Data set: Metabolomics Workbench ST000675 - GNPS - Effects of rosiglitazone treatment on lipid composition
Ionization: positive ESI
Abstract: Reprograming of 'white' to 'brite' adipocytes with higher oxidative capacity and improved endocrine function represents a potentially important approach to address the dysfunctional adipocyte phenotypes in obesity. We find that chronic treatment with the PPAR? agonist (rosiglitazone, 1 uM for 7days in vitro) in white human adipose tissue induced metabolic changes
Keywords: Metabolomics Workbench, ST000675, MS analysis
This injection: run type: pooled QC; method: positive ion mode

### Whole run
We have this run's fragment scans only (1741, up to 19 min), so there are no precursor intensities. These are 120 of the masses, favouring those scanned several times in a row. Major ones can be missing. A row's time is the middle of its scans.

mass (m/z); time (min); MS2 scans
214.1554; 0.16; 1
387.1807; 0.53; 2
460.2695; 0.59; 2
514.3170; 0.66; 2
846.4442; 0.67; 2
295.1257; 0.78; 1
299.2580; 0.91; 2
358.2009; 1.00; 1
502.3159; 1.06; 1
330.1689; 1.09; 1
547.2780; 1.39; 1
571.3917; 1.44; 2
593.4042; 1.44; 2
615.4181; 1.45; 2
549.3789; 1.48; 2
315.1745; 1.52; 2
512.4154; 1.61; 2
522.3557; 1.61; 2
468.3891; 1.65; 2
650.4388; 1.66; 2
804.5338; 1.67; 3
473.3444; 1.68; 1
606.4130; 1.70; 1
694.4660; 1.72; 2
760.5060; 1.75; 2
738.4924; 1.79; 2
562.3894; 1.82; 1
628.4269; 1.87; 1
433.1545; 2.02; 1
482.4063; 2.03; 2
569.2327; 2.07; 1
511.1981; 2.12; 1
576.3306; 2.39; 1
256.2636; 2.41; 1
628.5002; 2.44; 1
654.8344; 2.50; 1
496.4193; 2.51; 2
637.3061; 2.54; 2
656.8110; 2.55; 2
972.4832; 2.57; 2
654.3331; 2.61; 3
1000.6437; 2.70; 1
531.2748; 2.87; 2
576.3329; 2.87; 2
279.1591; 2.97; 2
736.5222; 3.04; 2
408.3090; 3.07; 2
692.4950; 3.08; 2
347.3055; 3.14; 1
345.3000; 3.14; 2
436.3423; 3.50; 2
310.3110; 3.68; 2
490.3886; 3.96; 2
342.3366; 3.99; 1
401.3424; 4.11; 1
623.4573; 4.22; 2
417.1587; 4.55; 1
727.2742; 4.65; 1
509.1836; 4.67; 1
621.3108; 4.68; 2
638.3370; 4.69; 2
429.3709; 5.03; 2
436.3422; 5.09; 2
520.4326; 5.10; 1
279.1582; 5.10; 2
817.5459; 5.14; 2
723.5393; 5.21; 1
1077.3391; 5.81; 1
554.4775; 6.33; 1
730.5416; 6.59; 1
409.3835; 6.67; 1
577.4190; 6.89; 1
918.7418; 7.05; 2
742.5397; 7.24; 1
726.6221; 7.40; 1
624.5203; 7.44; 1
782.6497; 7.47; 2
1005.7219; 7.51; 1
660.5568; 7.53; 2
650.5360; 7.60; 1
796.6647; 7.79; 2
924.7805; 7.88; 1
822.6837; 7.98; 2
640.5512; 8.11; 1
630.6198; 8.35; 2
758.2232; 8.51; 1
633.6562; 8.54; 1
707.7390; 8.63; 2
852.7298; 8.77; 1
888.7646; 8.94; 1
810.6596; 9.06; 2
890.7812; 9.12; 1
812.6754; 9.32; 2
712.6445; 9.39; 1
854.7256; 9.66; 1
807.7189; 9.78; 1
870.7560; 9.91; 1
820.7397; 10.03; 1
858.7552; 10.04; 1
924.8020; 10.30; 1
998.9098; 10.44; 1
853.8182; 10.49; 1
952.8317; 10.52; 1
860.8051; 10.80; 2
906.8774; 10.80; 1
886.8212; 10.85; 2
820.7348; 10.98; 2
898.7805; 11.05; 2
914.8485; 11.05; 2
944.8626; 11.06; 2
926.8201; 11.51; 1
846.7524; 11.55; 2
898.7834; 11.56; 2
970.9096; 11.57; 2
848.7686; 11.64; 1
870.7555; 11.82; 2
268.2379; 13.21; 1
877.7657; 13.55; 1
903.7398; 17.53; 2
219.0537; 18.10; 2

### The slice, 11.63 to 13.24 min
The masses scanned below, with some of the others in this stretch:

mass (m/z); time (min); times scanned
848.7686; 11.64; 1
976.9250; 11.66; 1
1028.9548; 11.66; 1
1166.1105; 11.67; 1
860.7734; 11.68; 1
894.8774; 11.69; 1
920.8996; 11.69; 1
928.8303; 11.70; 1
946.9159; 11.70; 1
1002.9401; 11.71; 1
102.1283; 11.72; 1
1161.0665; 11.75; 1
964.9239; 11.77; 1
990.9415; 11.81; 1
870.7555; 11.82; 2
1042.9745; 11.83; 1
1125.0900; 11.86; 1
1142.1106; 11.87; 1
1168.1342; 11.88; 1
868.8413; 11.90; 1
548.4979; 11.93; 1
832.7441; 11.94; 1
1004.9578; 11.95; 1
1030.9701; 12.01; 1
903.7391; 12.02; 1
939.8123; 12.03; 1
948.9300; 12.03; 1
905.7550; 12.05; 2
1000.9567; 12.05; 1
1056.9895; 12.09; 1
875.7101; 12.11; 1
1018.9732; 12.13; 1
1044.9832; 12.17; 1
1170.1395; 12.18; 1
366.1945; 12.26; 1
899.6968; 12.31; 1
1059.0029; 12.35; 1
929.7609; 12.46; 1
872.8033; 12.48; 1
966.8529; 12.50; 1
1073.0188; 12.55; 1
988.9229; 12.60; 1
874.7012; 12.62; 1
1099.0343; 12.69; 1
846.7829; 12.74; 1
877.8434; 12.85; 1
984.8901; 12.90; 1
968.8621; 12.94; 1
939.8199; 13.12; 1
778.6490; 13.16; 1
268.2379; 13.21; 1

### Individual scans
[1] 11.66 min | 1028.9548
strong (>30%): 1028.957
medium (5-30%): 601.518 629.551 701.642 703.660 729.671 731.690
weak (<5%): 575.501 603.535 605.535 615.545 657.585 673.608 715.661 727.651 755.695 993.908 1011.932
Composition C66H126NO6+; not identified further. (p = 0.99).
Peak formulas, by exact mass: 1028.957 = precursor | 1011.932 = C66H123O6+ | 731.690 = C48H91O4+ | 715.661 = C47H87O4+ | 703.660 = C46H87O4+ | 701.642 = C46H85O4+ | 657.585 = C43H77O4+ | 629.551 = C41H73O4+ | 603.535 = C39H71O4+ | 601.518 = C39H69O4+ | 575.501 = C37H67O4+

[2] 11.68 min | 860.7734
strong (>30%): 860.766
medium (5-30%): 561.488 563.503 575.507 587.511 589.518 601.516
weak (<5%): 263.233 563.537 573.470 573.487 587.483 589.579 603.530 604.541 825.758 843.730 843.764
Composition C54H102NO6+; not identified further. (p = 1.00).
Peak formulas, by exact mass: 860.766 = precursor | 825.758 = C54H99NO4+• | 601.516 = C39H69O4+ | 589.518 = C38H69O4+ | 575.507 = C37H67O4+ | 573.487 = C37H65O4+ | 563.537 = C37H71O3+ | 563.503 = C36H67O4+ | 561.488 = C36H65O4+

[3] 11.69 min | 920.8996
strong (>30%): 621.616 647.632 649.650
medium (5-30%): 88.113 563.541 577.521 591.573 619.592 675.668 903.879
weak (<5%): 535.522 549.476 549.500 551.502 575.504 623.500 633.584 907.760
Composition C59H118NO5+; not identified further. (p = 0.99).
Peak formulas, by exact mass: 903.879 = C59H115O5+ | 675.668 = C45H87O3+ | 649.650 = C43H85O3+ | 647.632 = C43H83O3+ | 621.616 = C41H81O3+ | 591.573 = C39H75O3+ | 563.541 = C37H71O3+

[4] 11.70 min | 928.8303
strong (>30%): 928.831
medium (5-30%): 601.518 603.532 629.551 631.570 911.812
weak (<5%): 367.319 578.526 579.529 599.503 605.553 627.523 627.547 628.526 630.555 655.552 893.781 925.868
triacylglycerol; TG 56:4; C59H106O6; [M+NH4]+.
Peak formulas, by exact mass: 928.831 = precursor | 911.812 = C59H107O6+ | 631.570 = C41H75O4+ | 629.551 = C41H73O4+ | 605.553 = C39H73O4+ | 603.532 = C39H71O4+ | 601.518 = C39H69O4+ | 599.503 = C39H67O4+

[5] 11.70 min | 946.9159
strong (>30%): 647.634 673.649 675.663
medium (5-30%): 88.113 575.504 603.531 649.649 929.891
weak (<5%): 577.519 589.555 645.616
Ion formula probably C61H120NO5+.
Peak formulas, by exact mass: 929.891 = C61H117O5+ | 675.663 = C45H87O3+ | 673.649 = C45H85O3+ | 649.649 = C43H85O3+ | 647.634 = C43H83O3+ | 577.519 = C37H69O4+

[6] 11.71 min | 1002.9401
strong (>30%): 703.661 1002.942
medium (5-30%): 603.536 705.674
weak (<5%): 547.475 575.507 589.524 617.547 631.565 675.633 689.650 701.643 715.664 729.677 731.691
Level 3: TG 61:2 | C64H120O6 | [M+NH4]+. Sum composition; the individual chains are not resolved.
Peak formulas, by exact mass: 1002.942 = precursor | 731.691 = C48H91O4+ | 729.677 = C48H89O4+ | 705.674 = C46H89O4+ | 703.661 = C46H87O4+ | 701.643 = C46H85O4+ | 603.536 = C39H71O4+ | 589.524 = C38H69O4+ | 575.507 = C37H67O4+

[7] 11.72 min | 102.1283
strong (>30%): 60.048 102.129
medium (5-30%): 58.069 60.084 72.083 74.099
Ion formula probably C6H16N+. Possibly formed in the source.

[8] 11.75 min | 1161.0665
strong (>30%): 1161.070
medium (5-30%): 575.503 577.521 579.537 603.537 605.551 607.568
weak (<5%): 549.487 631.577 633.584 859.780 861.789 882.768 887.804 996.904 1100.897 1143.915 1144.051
Ion formula probably C73H142NO8+.

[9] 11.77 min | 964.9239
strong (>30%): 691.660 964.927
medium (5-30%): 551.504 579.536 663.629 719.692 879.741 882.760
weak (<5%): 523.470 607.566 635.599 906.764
Lipid: TG 58:0 (C61H118O6, [M+NH4]+). Sum composition; the individual chains are not resolved.
Peak formulas, by exact mass: 964.927 = precursor | 719.692 = C47H91O4+ | 691.660 = C45H87O4+ | 663.629 = C43H83O4+ | 635.599 = C41H79O4+ | 607.566 = C39H75O4+ | 579.536 = C37H71O4+ | 551.504 = C35H67O4+

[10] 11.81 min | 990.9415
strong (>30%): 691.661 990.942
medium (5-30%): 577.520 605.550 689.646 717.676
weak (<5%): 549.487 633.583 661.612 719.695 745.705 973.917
triacylglycerol; TG 60:1; C63H120O6; [M+NH4]+. Sum composition; the individual chains are not resolved.
Peak formulas, by exact mass: 990.942 = precursor | 745.705 = C49H93O4+ | 719.695 = C47H91O4+ | 717.676 = C47H89O4+ | 691.661 = C45H87O4+ | 689.646 = C45H85O4+ | 661.612 = C43H81O4+ | 633.583 = C41H77O4+ | 605.550 = C39H73O4+ | 577.520 = C37H69O4+ | 549.487 = C35H65O4+

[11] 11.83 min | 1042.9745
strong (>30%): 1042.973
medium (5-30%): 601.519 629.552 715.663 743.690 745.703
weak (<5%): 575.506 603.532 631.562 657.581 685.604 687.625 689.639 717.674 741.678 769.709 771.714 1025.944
Ion formula probably C67H128NO6+.
Peak formulas, by exact mass: 1042.973 = precursor | 1025.944 = C67H125O6+ | 769.709 = C51H93O4+ | 745.703 = C49H93O4+ | 743.690 = C49H91O4+ | 717.674 = C47H89O4+ | 715.663 = C47H87O4+ | 657.581 = C43H77O4+ | 629.552 = C41H73O4+ | 603.532 = C39H71O4+ | 601.519 = C39H69O4+ | 575.506 = C37H67O4+

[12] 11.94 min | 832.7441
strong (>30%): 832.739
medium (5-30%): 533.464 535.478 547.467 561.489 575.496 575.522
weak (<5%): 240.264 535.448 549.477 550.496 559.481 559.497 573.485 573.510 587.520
Composition C52H98NO6+; not identified further. (p = 0.99).
Peak formulas, by exact mass: 832.739 = precursor | 575.522 = C34H71O6+ | 575.496 = C36H65NO4+• | 573.510 = C34H69O6+ | 561.489 = C36H65O4+ | 559.497 = C33H67O6+

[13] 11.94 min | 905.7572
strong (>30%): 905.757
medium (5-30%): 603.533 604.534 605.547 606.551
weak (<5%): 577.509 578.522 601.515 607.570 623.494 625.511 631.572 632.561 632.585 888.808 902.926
Ion formula probably C59H101O6+. Another ion of the same compound would help confirm this.

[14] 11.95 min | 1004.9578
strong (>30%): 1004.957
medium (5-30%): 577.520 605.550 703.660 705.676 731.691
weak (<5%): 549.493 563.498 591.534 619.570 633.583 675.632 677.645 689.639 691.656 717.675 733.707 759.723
[M+NH4]+ of TG 61:1, C64H122O6 (rule-based lipid annotation). Only the total of carbons and double bonds is known.
Peak formulas, by exact mass: 1004.957 = precursor | 759.723 = C50H95O4+ | 733.707 = C48H93O4+ | 731.691 = C48H91O4+ | 717.675 = C47H89O4+ | 705.676 = C46H89O4+ | 703.660 = C46H87O4+ | 675.632 = C44H83O4+ | 633.583 = C41H77O4+ | 605.550 = C39H73O4+ | 591.534 = C38H71O4+ | 577.520 = C37H69O4+

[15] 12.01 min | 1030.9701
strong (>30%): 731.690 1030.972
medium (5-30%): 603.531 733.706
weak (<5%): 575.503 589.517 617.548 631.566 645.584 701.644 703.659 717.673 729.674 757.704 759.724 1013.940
Ion formula probably C66H128NO6+.
Peak formulas, by exact mass: 1030.972 = precursor | 759.724 = C50H95O4+ | 757.704 = C50H93O4+ | 733.706 = C48H93O4+ | 731.690 = C48H91O4+ | 729.674 = C48H89O4+ | 717.673 = C47H89O4+ | 703.659 = C46H87O4+ | 701.644 = C46H85O4+ | 631.566 = C41H75O4+ | 617.548 = C40H73O4+ | 603.531 = C39H71O4+ | 575.503 = C37H67O4+

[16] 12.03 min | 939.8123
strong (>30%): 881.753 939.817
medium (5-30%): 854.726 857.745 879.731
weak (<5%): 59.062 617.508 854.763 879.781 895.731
Ion formula probably C59H107N2O6+. Another ion of the same compound would help confirm this. (p = 0.53).
Peak formulas, by exact mass: 939.817 = precursor | 881.753 = C56H99NO6+• | 879.731 = C56H97NO6+• | 854.763 = C55H100NO5+ | 854.726 = C54H96NO6+

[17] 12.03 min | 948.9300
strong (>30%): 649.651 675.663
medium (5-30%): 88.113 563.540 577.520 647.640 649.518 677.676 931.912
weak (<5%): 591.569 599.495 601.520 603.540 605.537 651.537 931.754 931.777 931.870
Ion formula probably C61H122NO5+.
Peak formulas, by exact mass: 931.912 = C61H119O5+ | 675.663 = C45H87O3+ | 649.651 = C43H85O3+ | 647.640 = C43H83O3+ | 563.540 = C37H71O3+

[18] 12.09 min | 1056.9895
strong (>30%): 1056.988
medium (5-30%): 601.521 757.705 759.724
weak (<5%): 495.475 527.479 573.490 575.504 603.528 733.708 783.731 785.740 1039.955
Ion formula probably C68H130NO6+.
Peak formulas, by exact mass: 1056.988 = precursor | 785.740 = C52H97O4+ | 759.724 = C50H95O4+ | 757.705 = C50H93O4+ | 601.521 = C39H69O4+

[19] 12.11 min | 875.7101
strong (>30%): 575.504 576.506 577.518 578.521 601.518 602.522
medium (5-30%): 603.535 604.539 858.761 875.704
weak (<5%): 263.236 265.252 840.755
Ion formula probably C55H96NaO6+.

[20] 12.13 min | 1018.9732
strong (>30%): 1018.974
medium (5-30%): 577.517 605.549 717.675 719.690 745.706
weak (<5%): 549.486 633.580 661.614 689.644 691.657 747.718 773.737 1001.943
triacylglycerol; TG 62:1; C65H124O6; [M+NH4]+. Only the total of carbons and double bonds is known.
Peak formulas, by exact mass: 1018.974 = precursor | 773.737 = C51H97O4+ | 745.706 = C49H93O4+ | 719.690 = C47H91O4+ | 717.675 = C47H89O4+ | 689.644 = C45H85O4+ | 661.614 = C43H81O4+ | 633.580 = C41H77O4+ | 605.549 = C39H73O4+ | 577.517 = C37H69O4+

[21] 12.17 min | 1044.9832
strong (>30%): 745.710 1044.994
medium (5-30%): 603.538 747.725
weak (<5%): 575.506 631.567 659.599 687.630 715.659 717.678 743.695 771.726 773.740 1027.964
Ion formula probably C67H130NO6+.
Peak formulas, by exact mass: 1044.994 = precursor | 773.740 = C51H97O4+ | 771.726 = C51H95O4+ | 747.725 = C49H95O4+ | 745.710 = C49H93O4+ | 743.695 = C49H91O4+ | 717.678 = C47H89O4+ | 687.630 = C45H83O4+ | 659.599 = C43H79O4+ | 631.567 = C41H75O4+ | 603.538 = C39H71O4+ | 575.506 = C37H67O4+

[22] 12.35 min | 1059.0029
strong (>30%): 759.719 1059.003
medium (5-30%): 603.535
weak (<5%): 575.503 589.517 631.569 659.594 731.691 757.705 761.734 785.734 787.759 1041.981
Ion formula probably C68H132NO6+.
Peak formulas, by exact mass: 1059.003 = precursor | 761.734 = C50H97O4+ | 759.719 = C50H95O4+ | 603.535 = C39H71O4+

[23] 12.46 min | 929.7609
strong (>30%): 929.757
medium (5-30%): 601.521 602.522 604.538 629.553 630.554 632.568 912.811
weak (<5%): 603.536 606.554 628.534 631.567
Ion formula probably C59H102NaO6+. (p = 0.59)

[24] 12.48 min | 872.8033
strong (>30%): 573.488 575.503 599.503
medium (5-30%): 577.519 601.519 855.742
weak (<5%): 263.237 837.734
Ion C56H106NO5+; neutral C56H102O5, RDBE 6; structure open.
Peak formulas, by exact mass: 601.519 = C39H69O4+ | 577.519 = C37H69O4+ | 575.503 = C37H67O4+ | 573.488 = C37H65O4+

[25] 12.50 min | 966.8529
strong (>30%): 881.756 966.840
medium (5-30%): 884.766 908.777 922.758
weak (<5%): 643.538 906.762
Ion formula probably C62H112NO6+.
Peak formulas, by exact mass: 966.840 = precursor | 908.777 = C58H102NO6+ | 884.766 = C56H102NO6+ | 881.756 = C57H101O6+

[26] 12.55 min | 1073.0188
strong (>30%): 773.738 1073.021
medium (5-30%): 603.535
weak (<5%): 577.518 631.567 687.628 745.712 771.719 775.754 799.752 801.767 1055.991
Ion formula probably C69H134NO6+.
Peak formulas, by exact mass: 1073.021 = precursor | 775.754 = C51H99O4+ | 773.738 = C51H97O4+ | 687.628 = C45H83O4+ | 603.535 = C39H71O4+

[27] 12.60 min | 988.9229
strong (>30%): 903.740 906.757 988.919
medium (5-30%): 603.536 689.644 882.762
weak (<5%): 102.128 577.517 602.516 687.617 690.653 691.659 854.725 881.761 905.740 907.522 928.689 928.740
Lipid: TG 60:2 (C63H118O6, [M+NH4]+). Only the total of carbons and double bonds is known.
Peak formulas, by exact mass: 988.919 = precursor | 689.644 = C45H85O4+ | 603.536 = C39H71O4+ | 577.517 = C37H69O4+ | 102.128 = C6H16N+

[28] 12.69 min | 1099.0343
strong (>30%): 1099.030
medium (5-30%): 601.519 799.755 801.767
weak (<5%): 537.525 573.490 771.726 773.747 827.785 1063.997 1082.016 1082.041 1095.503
Ion formula probably C71H136NO6+.
Peak formulas, by exact mass: 1099.030 = precursor | 1082.016 = C71H133O6+ | 827.785 = C55H103O4+ | 801.767 = C53H101O4+ | 799.755 = C53H99O4+

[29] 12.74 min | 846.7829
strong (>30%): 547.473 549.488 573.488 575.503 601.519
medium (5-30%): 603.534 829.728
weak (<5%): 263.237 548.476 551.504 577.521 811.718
Ion formula probably C54H104NO5+.
Peak formulas, by exact mass: 603.534 = C39H71O4+ | 575.503 = C37H67O4+ | 551.504 = C35H67O4+ | 549.488 = C35H65O4+ | 547.473 = C35H63O4+

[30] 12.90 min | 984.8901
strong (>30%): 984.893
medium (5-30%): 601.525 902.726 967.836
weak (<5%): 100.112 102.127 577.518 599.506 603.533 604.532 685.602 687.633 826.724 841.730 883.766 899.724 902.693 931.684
Ion formula probably C63H118NO6+. (p = 0.76).
Peak formulas, by exact mass: 984.893 = precursor | 841.730 = C54H97O6+ | 826.724 = C53H96NO5+ | 687.633 = C45H83O4+ | 685.602 = C44H79NO4+• | 604.532 = C38H70NO4+ | 603.533 = C39H71O4+ | 599.506 = C39H67O4+ | 577.518 = C37H69O4+

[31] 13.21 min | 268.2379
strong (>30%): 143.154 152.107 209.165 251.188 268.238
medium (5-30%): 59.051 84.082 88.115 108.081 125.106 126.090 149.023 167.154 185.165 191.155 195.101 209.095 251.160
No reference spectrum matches. Formula: undetermined. Mass differences fit C3H9N to 209.165. Small ions: 167.154 C10H19N2+, 143.154 C8H19N2+, 108.081 C7H10N+, 84.082 C5H10N+. Possible markers: 84.082 (lysine or pipecolate immonium).

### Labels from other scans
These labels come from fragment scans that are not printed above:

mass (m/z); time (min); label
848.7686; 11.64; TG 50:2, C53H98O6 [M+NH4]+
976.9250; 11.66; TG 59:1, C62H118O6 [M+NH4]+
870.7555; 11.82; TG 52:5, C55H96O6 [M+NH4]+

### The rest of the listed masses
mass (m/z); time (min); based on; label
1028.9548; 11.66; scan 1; C66H126NO6+
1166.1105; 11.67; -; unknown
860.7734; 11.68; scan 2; C54H102NO6+
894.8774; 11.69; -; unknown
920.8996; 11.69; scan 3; C59H118NO5+
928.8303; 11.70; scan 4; TG 56:4, C59H106O6 [M+NH4]+
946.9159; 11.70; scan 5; tentatively C61H120NO5+
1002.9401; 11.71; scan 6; TG 61:2, C64H120O6 [M+NH4]+
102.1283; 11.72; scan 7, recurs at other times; tentatively C6H16N+ (perhaps background, or a peak's tail)
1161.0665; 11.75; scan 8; tentatively C73H142NO8+
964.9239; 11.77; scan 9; TG 58:0, C61H118O6 [M+NH4]+
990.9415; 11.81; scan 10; TG 60:1, C63H120O6 [M+NH4]+
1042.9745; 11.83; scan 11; tentatively C67H128NO6+
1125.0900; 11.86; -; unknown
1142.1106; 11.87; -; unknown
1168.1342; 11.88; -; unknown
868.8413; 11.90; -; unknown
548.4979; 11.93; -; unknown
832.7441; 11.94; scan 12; C52H98NO6+
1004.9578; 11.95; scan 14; TG 61:1, C64H122O6 [M+NH4]+
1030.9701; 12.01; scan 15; tentatively C66H128NO6+
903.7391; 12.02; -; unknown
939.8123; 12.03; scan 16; tentatively C59H107N2O6+
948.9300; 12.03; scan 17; tentatively C61H122NO5+
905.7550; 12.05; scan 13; tentatively C59H101O6+
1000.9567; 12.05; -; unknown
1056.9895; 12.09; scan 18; tentatively C68H130NO6+
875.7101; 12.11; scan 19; tentatively C55H96NaO6+
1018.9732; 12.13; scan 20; TG 62:1, C65H124O6 [M+NH4]+
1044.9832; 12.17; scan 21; tentatively C67H130NO6+
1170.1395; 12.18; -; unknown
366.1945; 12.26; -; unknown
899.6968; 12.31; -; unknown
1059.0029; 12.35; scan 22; tentatively C68H132NO6+
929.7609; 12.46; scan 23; tentatively C59H102NaO6+
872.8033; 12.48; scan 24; C56H106NO5+
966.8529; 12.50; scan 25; tentatively C62H112NO6+
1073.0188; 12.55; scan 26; tentatively C69H134NO6+
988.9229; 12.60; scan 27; TG 60:2, C63H118O6 [M+NH4]+
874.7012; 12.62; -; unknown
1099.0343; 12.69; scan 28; tentatively C71H136NO6+
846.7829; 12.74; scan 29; tentatively C54H104NO5+
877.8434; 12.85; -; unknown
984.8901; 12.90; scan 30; tentatively C63H118NO6+
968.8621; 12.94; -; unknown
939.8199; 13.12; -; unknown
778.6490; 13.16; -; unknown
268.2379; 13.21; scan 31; unknown